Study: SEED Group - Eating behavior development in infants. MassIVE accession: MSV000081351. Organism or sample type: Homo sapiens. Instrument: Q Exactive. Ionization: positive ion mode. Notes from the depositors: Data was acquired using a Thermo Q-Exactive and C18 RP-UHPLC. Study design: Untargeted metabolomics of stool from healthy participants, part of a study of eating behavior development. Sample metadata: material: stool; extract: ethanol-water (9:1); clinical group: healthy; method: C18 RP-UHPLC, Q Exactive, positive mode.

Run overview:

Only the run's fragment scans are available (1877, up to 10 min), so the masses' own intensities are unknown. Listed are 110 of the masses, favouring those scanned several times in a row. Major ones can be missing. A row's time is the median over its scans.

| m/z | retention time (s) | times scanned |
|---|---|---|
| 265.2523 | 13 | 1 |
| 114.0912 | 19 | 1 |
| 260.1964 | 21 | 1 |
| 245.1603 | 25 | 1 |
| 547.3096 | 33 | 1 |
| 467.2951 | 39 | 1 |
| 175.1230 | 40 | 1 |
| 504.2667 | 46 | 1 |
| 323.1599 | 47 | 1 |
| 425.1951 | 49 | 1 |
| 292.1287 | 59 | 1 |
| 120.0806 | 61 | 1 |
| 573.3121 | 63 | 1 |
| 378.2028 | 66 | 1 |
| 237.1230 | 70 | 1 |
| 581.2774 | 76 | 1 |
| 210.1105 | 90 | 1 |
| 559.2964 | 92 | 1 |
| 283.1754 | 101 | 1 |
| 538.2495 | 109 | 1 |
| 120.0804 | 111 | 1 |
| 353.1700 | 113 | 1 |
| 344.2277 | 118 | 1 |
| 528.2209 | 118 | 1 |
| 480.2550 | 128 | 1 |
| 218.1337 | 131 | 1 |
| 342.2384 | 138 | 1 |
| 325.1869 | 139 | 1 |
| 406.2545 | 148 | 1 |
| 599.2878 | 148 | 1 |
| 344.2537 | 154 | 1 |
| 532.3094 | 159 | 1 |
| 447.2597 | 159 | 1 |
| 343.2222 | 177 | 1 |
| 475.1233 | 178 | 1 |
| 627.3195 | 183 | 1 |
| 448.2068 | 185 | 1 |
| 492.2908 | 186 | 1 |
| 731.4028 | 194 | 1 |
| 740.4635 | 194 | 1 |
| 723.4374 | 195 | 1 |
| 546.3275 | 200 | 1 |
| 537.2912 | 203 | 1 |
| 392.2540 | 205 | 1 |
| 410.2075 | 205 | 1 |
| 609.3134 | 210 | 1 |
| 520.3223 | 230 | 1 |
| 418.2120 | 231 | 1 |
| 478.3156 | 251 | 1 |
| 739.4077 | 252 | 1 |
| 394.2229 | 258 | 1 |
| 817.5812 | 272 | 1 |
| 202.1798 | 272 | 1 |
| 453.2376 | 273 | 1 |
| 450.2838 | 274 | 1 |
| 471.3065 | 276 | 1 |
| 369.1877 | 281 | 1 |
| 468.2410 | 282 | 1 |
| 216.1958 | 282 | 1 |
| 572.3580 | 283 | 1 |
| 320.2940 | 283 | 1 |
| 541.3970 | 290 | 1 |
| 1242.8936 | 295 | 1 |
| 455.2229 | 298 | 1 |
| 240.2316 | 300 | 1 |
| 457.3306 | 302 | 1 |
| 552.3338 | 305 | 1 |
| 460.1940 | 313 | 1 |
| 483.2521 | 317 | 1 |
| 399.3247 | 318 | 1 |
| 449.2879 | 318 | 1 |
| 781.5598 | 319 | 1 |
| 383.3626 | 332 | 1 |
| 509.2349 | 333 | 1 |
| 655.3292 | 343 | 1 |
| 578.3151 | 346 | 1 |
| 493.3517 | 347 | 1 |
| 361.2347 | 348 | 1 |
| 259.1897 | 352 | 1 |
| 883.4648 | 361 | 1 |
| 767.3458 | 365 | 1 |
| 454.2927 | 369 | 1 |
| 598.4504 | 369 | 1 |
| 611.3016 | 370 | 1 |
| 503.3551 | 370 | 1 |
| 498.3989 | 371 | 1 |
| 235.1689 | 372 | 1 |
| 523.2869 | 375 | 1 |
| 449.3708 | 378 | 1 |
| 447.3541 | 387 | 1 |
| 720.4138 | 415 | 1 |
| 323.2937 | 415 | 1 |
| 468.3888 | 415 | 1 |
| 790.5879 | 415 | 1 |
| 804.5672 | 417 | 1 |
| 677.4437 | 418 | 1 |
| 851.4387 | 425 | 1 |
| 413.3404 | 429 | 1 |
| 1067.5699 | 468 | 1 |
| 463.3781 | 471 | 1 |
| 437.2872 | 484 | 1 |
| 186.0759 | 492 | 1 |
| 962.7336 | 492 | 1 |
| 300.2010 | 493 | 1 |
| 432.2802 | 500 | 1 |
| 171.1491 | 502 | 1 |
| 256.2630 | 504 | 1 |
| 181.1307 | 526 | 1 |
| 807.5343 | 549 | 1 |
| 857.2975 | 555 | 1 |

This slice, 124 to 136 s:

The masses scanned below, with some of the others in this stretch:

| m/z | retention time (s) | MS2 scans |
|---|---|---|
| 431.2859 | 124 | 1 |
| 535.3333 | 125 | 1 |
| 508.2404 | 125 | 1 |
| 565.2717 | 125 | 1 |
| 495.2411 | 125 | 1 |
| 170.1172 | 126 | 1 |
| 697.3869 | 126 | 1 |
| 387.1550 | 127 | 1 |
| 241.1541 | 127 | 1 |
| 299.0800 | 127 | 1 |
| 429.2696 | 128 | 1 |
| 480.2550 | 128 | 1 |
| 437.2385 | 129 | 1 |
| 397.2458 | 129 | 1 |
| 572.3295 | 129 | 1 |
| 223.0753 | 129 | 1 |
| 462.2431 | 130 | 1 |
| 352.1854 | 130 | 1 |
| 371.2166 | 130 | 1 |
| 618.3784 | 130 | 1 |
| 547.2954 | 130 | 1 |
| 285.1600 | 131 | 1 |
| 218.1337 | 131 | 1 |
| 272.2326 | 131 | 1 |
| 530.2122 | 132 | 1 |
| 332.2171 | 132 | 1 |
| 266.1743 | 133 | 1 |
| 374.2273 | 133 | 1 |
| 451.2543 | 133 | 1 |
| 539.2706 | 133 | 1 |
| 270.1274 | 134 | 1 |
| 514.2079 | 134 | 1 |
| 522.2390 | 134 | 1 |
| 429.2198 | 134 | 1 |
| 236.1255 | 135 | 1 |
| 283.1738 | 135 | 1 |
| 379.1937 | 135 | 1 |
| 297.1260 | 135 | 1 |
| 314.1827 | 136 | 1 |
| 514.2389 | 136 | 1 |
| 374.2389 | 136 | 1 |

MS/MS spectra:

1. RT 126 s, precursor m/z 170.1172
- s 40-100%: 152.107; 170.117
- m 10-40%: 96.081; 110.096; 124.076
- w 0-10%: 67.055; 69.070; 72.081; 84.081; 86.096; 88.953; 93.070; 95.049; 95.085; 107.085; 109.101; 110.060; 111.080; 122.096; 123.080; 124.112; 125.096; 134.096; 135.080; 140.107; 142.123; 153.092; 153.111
Ion C9H16NO2+, likely [M+H]+ of C9H15NO2; structure open.
Fragment ions: m/z 67.055 C5H7+ loss of C4H9NO2 | m/z 84.081 C5H10N+ loss of C4H6O2 | m/z 86.096 C5H12N+ loss of C4H4O2 | m/z 96.081 C6H10N+ loss of C3H6O2 | m/z 107.085 C8H11+ loss of CH5NO2 | m/z 109.101 C8H13+ loss of CH3NO2 | m/z 110.096 C7H12N+ loss of C2H4O2 | m/z 123.080 C8H11O+ loss of CH5NO | m/z 124.076 C7H10NO+ loss of C2H6O | m/z 124.112 C8H14N+ loss of CH2O2 | m/z 125.096 C8H13O+ loss of CH3NO | m/z 134.096 C9H12N+ loss of 2 H2O | m/z 135.080 C9H11O+ loss of H2O + NH3 | m/z 140.107 C8H14NO+ loss of CH2O | m/z 142.123 C8H16NO+ loss of CO | m/z 152.107 C9H14NO+ loss of H2O | m/z 170.117 C9H16NO2+ precursor

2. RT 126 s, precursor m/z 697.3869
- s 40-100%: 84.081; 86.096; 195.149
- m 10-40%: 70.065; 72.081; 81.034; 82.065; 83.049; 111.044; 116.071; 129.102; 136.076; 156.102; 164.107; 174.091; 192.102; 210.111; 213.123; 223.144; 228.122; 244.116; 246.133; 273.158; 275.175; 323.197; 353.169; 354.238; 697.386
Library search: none. Ranked ion formulas (unconfirmed): C35H57N2O12+ 0.14. Low-mass fragments fit 164.107 C10H14NO+, 156.102 C8H14NO2+, 136.076 C8H10NO+, 129.102 C6H13N2O+, 116.071 C5H10NO2+, 111.044 C6H7O2+, 86.096 C5H12N+, 84.081 C5H10N+, 83.049 C5H7O+, 82.065 C5H8N+, 81.034 C5H5O+, 72.081 C4H10N+, 70.065 C4H8N+. Commonly read as 86.096 (leucine or isoleucine immonium), 84.081 (lysine or pipecolate immonium), 70.065 (proline immonium), though other structures fit.

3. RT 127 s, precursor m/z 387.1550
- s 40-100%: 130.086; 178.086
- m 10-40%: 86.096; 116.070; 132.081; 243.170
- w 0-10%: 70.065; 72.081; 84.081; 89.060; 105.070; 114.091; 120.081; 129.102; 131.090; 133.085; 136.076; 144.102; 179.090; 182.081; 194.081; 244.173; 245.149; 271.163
Ion formula probably C20H23N2O6+.
Fragment ions: m/z 70.065 C4H8N+ | m/z 72.081 C4H10N+ | m/z 84.081 C5H10N+ | m/z 86.096 C5H12N+ | m/z 89.060 C4H9O2+ | m/z 116.070 C5H10NO2+ | m/z 120.081 C8H10N+ | m/z 129.102 C6H13N2O+ | m/z 130.086 C6H12NO2+ | m/z 132.081 C9H10N+ | m/z 144.102 C7H14NO2+ | m/z 178.086 C10H12NO2+ | m/z 194.081 C10H12NO3+ loss of C10H11NO3

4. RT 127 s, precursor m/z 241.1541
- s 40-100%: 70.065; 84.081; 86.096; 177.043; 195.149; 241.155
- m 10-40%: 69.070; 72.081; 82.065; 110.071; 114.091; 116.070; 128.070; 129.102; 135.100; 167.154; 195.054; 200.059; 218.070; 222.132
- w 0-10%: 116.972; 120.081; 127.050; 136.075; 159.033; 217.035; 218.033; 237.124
Ion formula probably C12H21N2O3+. Likely class: Carboxylic acids and derivatives.
Fragment ions: m/z 69.070 C5H9+ loss of C7H12N2O3 | m/z 70.065 C4H8N+ loss of C8H13NO3 | m/z 72.081 C4H10N+ loss of C8H11NO3 | m/z 82.065 C5H8N+ loss of C7H13NO3 | m/z 84.081 C5H10N+ loss of C7H11NO3 | m/z 86.096 C5H12N+ loss of C7H9NO3 | m/z 114.091 C6H12NO+ loss of C6H9NO2 | m/z 116.070 C5H10NO2+ loss of C7H11NO | m/z 120.081 C8H10N+ loss of C4H11NO3 | m/z 127.050 C5H7N2O2+ loss of C7H14O | m/z 128.070 C6H10NO2+ loss of C6H11NO | m/z 129.102 C6H13N2O+ loss of C6H8O2 | m/z 136.075 C8H10NO+ loss of C4H11NO2 | m/z 167.154 C10H19N2+ loss of C2H2O3 | m/z 195.149 C11H19N2O+ loss of CH2O2 | m/z 241.155 C12H21N2O3+ precursor

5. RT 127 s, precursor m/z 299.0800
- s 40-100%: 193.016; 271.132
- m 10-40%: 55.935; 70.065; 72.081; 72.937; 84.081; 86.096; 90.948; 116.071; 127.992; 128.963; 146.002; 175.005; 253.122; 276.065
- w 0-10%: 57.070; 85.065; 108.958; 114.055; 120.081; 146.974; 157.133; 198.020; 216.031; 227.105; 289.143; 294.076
Probably not a sample metabolite as such: iron adduct ion, FeC12H21NO4+.

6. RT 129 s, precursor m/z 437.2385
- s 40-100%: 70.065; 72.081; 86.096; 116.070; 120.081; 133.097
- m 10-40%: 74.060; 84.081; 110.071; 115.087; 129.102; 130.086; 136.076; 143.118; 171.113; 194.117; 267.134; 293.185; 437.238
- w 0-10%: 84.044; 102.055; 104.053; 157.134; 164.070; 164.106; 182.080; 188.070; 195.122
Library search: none. Ranked ion formulas (unconfirmed): C21H33N4O6+ 0.23. Low-mass fragments fit 171.113 C8H15N2O2+, 157.134 C8H17N2O+, 143.118 C7H15N2O+, 136.076 C8H10NO+, 133.097 C5H13N2O2+, 130.086 C6H12NO2+, 129.102 C6H13N2O+, 120.081 C8H10N+, 116.070 C5H10NO2+, 115.087 C5H11N2O+, 110.071 C5H8N3+, 102.055 C4H8NO2+, 86.096 C5H12N+, 84.081 C5H10N+, 84.044 C4H6NO+, 74.060 C3H8NO+, 72.081 C4H10N+, 70.065 C4H8N+. Commonly read as 136.076 (tyrosine immonium), 120.081 (phenylalanine immonium), 110.071 (histidine immonium), though other structures fit.

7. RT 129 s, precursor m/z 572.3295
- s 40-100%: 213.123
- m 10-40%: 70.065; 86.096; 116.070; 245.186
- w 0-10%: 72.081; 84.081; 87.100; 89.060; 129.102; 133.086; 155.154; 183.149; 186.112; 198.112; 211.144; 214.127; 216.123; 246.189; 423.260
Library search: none. No confident formula. Low-mass fragments fit 116.070 C5H10NO2+, 86.096 C5H12N+, 84.081 C5H10N+, 70.065 C4H8N+. Commonly read as 86.096 (leucine or isoleucine immonium), 70.065 (proline immonium), though other structures fit.

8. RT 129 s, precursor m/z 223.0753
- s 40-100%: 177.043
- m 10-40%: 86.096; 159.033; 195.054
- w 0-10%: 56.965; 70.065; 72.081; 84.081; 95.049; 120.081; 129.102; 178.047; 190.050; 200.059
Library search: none. No confident formula. Low-mass fragments fit 86.096 C5H12N+, 84.081 C5H10N+.

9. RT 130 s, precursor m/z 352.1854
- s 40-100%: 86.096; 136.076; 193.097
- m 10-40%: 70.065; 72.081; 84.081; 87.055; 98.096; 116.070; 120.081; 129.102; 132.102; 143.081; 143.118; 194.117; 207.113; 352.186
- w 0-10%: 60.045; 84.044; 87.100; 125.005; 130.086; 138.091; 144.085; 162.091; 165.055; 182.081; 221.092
Tentatively Gly-Tyr-Ile, CCC(C)C(NC(=O)C(Cc1ccc(O)cc1)NC(=O)CN)C(=O)O or a related isomer (C17H25N3O5, [M+H]+).
Structure candidates for C17H25N3O5 [M+H]+, most likely first: Gly-Tyr-Ile, CCC(C)C(NC(=O)C(Cc1ccc(O)cc1)NC(=O)CN)C(=O)O, p=0.08 | Gly-Tyr-Leu, CC(C)CC(NC(=O)C(Cc1ccc(O)cc1)NC(=O)CN)C(=O)O, p=0.05 | Gly-Leu-Tyr, CC(C)CC(NC(=O)CN)C(=O)NC(Cc1ccc(O)cc1)C(=O)O, p=0.04 | other, p=0.83
Fragment ions: m/z 60.045 C2H6NO+ | m/z 70.065 C4H8N+ | m/z 72.081 C4H10N+ | m/z 84.044 C4H6NO+ | m/z 84.081 C5H10N+ | m/z 86.096 C5H12N+ | m/z 87.055 C3H7N2O+ | m/z 98.096 C6H12N+ | m/z 116.070 C5H10NO2+ | m/z 120.081 C8H10N+ | m/z 129.102 C6H13N2O+ | m/z 130.086 C6H12NO2+ | m/z 132.102 C6H14NO2+ | m/z 136.076 C8H10NO+ | m/z 138.091 C8H12NO+ | m/z 143.081 C6H11N2O2+ | m/z 143.118 C7H15N2O+ | m/z 162.091 C10H12NO+ loss of C7H14N2O4 | m/z 165.055 C9H9O3+ loss of C8H17N3O2 | m/z 182.081 C9H12NO3+ loss of C8H14N2O2 | m/z 193.097 C10H13N2O2+ loss of C7H13NO3 | m/z 194.117 C11H16NO2+ loss of C6H10N2O3 | m/z 207.113 C11H15N2O2+ loss of C6H11NO3 | m/z 221.092 C11H13N2O3+ loss of C6H13NO2 | m/z 352.186 C17H26N3O5+ precursor

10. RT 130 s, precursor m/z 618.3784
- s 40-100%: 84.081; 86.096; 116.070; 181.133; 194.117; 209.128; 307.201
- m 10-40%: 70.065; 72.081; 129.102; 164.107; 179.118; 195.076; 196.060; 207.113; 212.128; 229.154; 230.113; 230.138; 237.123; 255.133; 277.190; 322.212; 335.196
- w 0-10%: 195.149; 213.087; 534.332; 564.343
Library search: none. No confident formula. Low-mass fragments fit 164.107 C10H14NO+, 129.102 C6H13N2O+, 116.070 C5H10NO2+, 86.096 C5H12N+, 84.081 C5H10N+, 72.081 C4H10N+, 70.065 C4H8N+. Commonly read as 86.096 (leucine or isoleucine immonium), 84.081 (lysine or pipecolate immonium), 70.065 (proline immonium), though other structures fit.

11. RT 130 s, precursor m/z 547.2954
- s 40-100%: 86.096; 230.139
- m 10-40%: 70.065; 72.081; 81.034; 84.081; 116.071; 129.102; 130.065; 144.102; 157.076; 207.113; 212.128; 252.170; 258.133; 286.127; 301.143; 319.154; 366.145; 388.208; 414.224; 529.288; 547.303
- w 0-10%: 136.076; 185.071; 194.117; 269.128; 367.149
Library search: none. No confident formula. Low-mass fragments fit 157.076 C10H9N2+, 144.102 C7H14NO2+, 136.076 C8H10NO+, 130.065 C9H8N+, 129.102 C6H13N2O+, 116.071 C5H10NO2+, 86.096 C5H12N+, 84.081 C5H10N+, 81.034 C5H5O+, 72.081 C4H10N+, 70.065 C4H8N+. Commonly read as 86.096 (leucine or isoleucine immonium), 84.081 (lysine or pipecolate immonium), 70.065 (proline immonium), though other structures fit.

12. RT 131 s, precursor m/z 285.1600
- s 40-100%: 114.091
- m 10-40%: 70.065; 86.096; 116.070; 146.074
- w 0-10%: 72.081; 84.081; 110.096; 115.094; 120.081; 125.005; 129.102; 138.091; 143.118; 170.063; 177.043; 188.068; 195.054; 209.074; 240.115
Ion formula probably C17H21N2O2+.
Fragment ions: m/z 70.065 C4H8N+ | m/z 72.081 C4H10N+ | m/z 84.081 C5H10N+ | m/z 86.096 C5H12N+ loss of C12H9NO2 | m/z 114.091 C6H12NO+ loss of C11H9NO | m/z 116.070 C5H10NO2+ loss of C12H11N | m/z 138.091 C8H12NO+ loss of C9H9NO

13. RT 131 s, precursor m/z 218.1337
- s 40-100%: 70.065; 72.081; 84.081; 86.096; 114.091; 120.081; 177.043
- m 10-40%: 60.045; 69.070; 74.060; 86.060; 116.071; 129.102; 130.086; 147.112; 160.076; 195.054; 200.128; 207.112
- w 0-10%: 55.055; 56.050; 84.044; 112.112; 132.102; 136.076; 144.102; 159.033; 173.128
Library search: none. No confident formula. Low-mass fragments fit 129.102 C6H13N2O+, 114.091 C6H12NO+, 112.112 C7H14N+, 86.096 C5H12N+, 86.060 C4H8NO+, 84.081 C5H10N+, 84.044 C4H6NO+, 74.060 C3H8NO+, 72.081 C4H10N+, 70.065 C4H8N+, 69.070 C5H9+, 60.045 C2H6NO+, 56.050 C3H6N+, 55.055 C4H7+. Commonly read as 86.096 (leucine or isoleucine immonium), 84.081 (lysine or pipecolate immonium), 70.065 (proline immonium), though other structures fit.

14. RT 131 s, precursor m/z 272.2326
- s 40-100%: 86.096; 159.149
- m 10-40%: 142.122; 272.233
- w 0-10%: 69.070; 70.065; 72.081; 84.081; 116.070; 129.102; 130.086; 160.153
Ion C14H30N3O2+, likely [M+H]+ of C14H29N3O2; structure open. Likely class: Carboxylic acids and derivatives.
Fragment ions: m/z 70.065 C4H8N+ | m/z 84.081 C5H10N+ loss of C9H20N2O2 | m/z 86.096 C5H12N+ loss of C9H18N2O2 | m/z 142.122 C8H16NO+ loss of C6H14N2O | m/z 159.149 C8H19N2O+ loss of C6H11NO | m/z 272.233 C14H30N3O2+ precursor

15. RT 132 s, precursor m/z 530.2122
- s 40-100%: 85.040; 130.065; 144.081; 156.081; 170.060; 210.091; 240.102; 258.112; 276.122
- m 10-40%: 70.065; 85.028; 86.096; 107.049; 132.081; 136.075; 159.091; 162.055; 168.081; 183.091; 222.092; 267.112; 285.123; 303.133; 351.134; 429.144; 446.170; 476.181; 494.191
Ion C26H32N3O9+, likely [M+H]+ of C26H31N3O9; structure open.
Structure candidates for C26H31N3O9 [M+H]+, most likely first: NC(Cc1cn(C2OC(CO)C(O)C(O)C2O)c2ccccc12)C(=O)NC(Cc1ccc(O)cc1)C(=O)O (in silico), p=0.06 | NC(Cc1c(C2OC(CO)C(O)C(O)C2O)[nH]c2ccccc12)C(=O)NC(Cc1ccc(O)cc1)C(=O)O (in silico), p=0.05 | other, p=0.89
Fragment ions: m/z 70.065 C4H8N+ | m/z 85.028 C4H5O2+ | m/z 85.040 C3H5N2O+ | m/z 86.096 C5H12N+ | m/z 107.049 C7H7O+ | m/z 130.065 C9H8N+ | m/z 132.081 C9H10N+ | m/z 136.075 C8H10NO+ | m/z 144.081 C10H10N+ | m/z 156.081 C11H10N+ | m/z 159.091 C10H11N2+ | m/z 162.055 C9H8NO2+ | m/z 168.081 C12H10N+ | m/z 170.060 C11H8NO+ | m/z 183.091 C12H11N2+ | m/z 210.091 C14H12NO+ | m/z 222.092 C15H12NO+ | m/z 240.102 C15H14NO2+ | m/z 258.112 C15H16NO3+ | m/z 267.112 C16H15N2O2+ | m/z 276.122 C15H18NO4+ | m/z 285.123 C16H17N2O3+ | m/z 303.133 C16H19N2O4+ | m/z 351.134 C20H19N2O4+ loss of C6H13NO5 | m/z 429.144 C25H21N2O5+ | m/z 446.170 C25H24N3O5+ | m/z 476.181 C26H26N3O6+ loss of 3 H2O | m/z 494.191 C26H28N3O7+ loss of 2 H2O

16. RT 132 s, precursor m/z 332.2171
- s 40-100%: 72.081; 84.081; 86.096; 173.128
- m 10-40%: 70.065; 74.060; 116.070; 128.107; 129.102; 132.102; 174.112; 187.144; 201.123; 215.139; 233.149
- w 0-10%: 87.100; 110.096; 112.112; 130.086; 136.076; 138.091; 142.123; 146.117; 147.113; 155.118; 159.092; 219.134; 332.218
Ion C15H30N3O5+, likely [M+H]+ of C15H29N3O5; structure open.
Structure candidates for C15H29N3O5 [M+H]+, most likely first: Thr-Val-Leu, CC(C)CC(NC(=O)C(NC(=O)C(N)C(C)O)C(C)C)C(=O)O, p=0.20 | Thr-Val-Ile, CCC(C)C(NC(=O)C(NC(=O)C(N)C(C)O)C(C)C)C(=O)O, p=0.14 | other, p=0.66
Fragment ions: m/z 70.065 C4H8N+ | m/z 72.081 C4H10N+ | m/z 74.060 C3H8NO+ | m/z 84.081 C5H10N+ | m/z 86.096 C5H12N+ | m/z 110.096 C7H12N+ | m/z 112.112 C7H14N+ | m/z 116.070 C5H10NO2+ | m/z 128.107 C7H14NO+ | m/z 129.102 C6H13N2O+ | m/z 130.086 C6H12NO2+ | m/z 132.102 C6H14NO2+ | m/z 136.076 C8H10NO+ | m/z 138.091 C8H12NO+ loss of C7H18N2O4 | m/z 142.123 C8H16NO+ loss of C7H14N2O4 | m/z 146.117 C7H16NO2+ loss of C8H14N2O3 | m/z 147.113 C6H15N2O2+ loss of C9H15NO3 | m/z 155.118 C8H15N2O+ loss of C7H15NO4 | m/z 159.092 C10H11N2+ | m/z 173.128 C8H17N2O2+ loss of C7H13NO3 | m/z 174.112 C8H16NO3+ loss of C7H14N2O2 | m/z 187.144 C9H19N2O2+ loss of C6H11NO3 | m/z 201.123 C9H17N2O3+ loss of C6H13NO2 | m/z 215.139 C10H19N2O3+ loss of C5H11NO2 | m/z 219.134 C9H19N2O4+ loss of C6H11NO | m/z 233.149 C10H21N2O4+ loss of C5H9NO | m/z 332.218 C15H30N3O5+ precursor

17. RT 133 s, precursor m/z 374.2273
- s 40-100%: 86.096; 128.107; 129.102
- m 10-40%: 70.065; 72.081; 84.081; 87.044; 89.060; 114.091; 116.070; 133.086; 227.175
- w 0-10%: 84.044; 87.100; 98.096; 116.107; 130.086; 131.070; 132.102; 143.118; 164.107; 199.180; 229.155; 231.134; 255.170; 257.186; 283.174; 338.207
Ion formula probably C17H32N3O6+.
Fragment ions: m/z 70.065 C4H8N+ | m/z 72.081 C4H10N+ | m/z 84.044 C4H6NO+ | m/z 84.081 C5H10N+ | m/z 86.096 C5H12N+ | m/z 87.044 C4H7O2+ | m/z 89.060 C4H9O2+ | m/z 98.096 C6H12N+ | m/z 114.091 C6H12NO+ | m/z 116.070 C5H10NO2+ | m/z 116.107 C6H14NO+ | m/z 128.107 C7H14NO+ | m/z 129.102 C6H13N2O+ | m/z 130.086 C6H12NO2+ | m/z 131.070 C6H11O3+ | m/z 132.102 C6H14NO2+ | m/z 133.086 C6H13O3+ | m/z 143.118 C7H15N2O+ | m/z 164.107 C10H14NO+ | m/z 199.180 C11H23N2O+ loss of C6H9NO5 | m/z 227.175 C12H23N2O2+ loss of C5H9NO4 | m/z 229.155 C11H21N2O3+ loss of C6H11NO3 | m/z 231.134 C10H19N2O4+ loss of C7H13NO2 | m/z 255.170 C13H23N2O3+ loss of C4H9NO3 | m/z 257.186 C13H25N2O3+ loss of C4H7NO3 | m/z 338.207 C17H28N3O4+ loss of 2 H2O

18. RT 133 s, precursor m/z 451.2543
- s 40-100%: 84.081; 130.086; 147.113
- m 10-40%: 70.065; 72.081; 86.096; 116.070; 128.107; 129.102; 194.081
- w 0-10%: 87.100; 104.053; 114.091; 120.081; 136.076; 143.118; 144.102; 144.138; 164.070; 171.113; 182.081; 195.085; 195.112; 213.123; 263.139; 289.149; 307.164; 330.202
Ion formula probably C22H35N4O6+.
Fragment ions: m/z 70.065 C4H8N+ | m/z 72.081 C4H10N+ | m/z 84.081 C5H10N+ | m/z 86.096 C5H12N+ | m/z 114.091 C6H12NO+ | m/z 116.070 C5H10NO2+ | m/z 120.081 C8H10N+ | m/z 128.107 C7H14NO+ | m/z 129.102 C6H13N2O+ | m/z 130.086 C6H12NO2+ | m/z 136.076 C8H10NO+ | m/z 144.102 C7H14NO2+ | m/z 147.113 C6H15N2O2+ | m/z 164.070 C9H10NO2+ | m/z 182.081 C9H12NO3+ | m/z 194.081 C10H12NO3+ | m/z 195.112 C10H15N2O2+ | m/z 213.123 C10H17N2O3+ | m/z 263.139 C14H19N2O3+ loss of C8H16N2O3 | m/z 307.164 C16H23N2O4+ loss of C6H12N2O2

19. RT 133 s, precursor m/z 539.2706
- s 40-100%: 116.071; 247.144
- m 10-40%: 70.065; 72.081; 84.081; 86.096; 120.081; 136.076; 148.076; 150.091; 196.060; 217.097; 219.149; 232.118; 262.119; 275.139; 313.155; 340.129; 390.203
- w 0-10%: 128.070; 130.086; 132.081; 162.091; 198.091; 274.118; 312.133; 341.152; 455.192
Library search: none. Ranked ion formulas (unconfirmed): C25H39N4O9+ 0.09. Low-mass fragments fit 150.091 C9H12NO+, 136.076 C8H10NO+, 132.081 C9H10N+, 130.086 C6H12NO2+, 128.070 C6H10NO2+, 120.081 C8H10N+, 116.071 C5H10NO2+, 86.096 C5H12N+, 84.081 C5H10N+, 72.081 C4H10N+, 70.065 C4H8N+. Commonly read as 136.076 (tyrosine immonium), 120.081 (phenylalanine immonium), 84.081 (lysine or pipecolate immonium), though other structures fit.

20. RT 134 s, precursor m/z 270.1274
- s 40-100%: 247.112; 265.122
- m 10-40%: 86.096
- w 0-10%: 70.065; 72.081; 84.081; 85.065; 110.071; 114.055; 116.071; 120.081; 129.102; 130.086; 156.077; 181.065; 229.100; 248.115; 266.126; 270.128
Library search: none. No confident formula. Low-mass fragments fit 86.096 C5H12N+, 84.081 C5H10N+, 70.065 C4H8N+.

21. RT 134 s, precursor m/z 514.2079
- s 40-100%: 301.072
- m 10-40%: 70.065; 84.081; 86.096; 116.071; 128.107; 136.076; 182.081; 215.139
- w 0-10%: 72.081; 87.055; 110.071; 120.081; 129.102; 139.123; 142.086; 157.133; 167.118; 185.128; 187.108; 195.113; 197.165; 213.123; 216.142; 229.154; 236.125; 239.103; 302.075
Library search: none. Ranked ion formulas (unconfirmed): C28H28N5O5+ 0.08. Low-mass fragments fit 157.133 C8H17N2O+, 136.076 C8H10NO+, 129.102 C6H13N2O+, 128.107 C7H14NO+, 120.081 C8H10N+, 116.071 C5H10NO2+, 110.071 C5H8N3+, 87.055 C3H7N2O+, 86.096 C5H12N+, 84.081 C5H10N+, 72.081 C4H10N+, 70.065 C4H8N+. Commonly read as 86.096 (leucine or isoleucine immonium), 84.081 (lysine or pipecolate immonium), 70.065 (proline immonium), though other structures fit.

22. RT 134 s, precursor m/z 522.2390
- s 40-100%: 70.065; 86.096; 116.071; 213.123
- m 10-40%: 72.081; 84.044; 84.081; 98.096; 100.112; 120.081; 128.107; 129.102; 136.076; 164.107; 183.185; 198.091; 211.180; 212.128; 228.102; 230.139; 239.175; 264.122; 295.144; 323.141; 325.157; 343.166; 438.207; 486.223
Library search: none. No confident formula. Low-mass fragments fit 164.107 C10H14NO+, 136.076 C8H10NO+, 129.102 C6H13N2O+, 128.107 C7H14NO+, 120.081 C8H10N+, 116.071 C5H10NO2+, 100.112 C6H14N+, 98.096 C6H12N+, 86.096 C5H12N+, 84.081 C5H10N+, 84.044 C4H6NO+, 72.081 C4H10N+, 70.065 C4H8N+. Commonly read as 120.081 (phenylalanine immonium), 86.096 (leucine or isoleucine immonium), 84.081 (lysine or pipecolate immonium), though other structures fit.

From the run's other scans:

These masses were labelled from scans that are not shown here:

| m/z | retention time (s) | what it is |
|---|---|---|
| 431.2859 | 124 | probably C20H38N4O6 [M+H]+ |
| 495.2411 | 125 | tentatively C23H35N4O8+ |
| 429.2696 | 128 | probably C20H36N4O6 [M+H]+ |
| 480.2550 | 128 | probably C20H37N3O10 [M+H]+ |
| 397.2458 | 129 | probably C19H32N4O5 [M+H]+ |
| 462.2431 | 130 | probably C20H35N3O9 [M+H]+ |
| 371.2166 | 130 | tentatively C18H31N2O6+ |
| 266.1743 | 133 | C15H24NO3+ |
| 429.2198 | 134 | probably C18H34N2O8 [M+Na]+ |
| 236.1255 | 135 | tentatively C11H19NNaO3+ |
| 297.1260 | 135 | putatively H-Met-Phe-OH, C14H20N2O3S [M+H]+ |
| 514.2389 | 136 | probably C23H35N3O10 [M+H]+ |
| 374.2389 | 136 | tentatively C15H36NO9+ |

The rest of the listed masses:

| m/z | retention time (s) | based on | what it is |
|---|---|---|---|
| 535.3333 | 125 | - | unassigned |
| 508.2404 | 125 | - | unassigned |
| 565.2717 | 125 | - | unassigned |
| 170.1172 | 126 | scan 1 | probably C9H15NO2 [M+H]+ |
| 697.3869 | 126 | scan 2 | unassigned |
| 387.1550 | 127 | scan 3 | tentatively C20H23N2O6+ |
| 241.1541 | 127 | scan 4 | tentatively C12H21N2O3+ |
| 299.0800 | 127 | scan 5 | probably an iron adduct ion |
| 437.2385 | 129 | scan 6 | unassigned |
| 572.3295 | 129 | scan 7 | unassigned |
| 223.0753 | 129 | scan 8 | unassigned |
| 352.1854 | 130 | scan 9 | tentatively Gly-Tyr-Ile or an isomer, C17H25N3O5 [M+H]+ |
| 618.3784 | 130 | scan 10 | unassigned |
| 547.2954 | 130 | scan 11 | unassigned |
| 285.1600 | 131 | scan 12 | tentatively C17H21N2O2+ |
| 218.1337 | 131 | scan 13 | unassigned |
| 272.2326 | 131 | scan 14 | probably C14H29N3O2 [M+H]+ |
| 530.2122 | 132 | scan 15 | probably C26H31N3O9 [M+H]+ |
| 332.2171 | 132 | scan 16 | probably C15H29N3O5 [M+H]+ |
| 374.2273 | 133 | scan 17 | tentatively C17H32N3O6+ |
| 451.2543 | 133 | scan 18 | tentatively C22H35N4O6+ |
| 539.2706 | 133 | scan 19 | unassigned |
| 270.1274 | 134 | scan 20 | unassigned |
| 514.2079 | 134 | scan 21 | unassigned |
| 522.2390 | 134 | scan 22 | unassigned |
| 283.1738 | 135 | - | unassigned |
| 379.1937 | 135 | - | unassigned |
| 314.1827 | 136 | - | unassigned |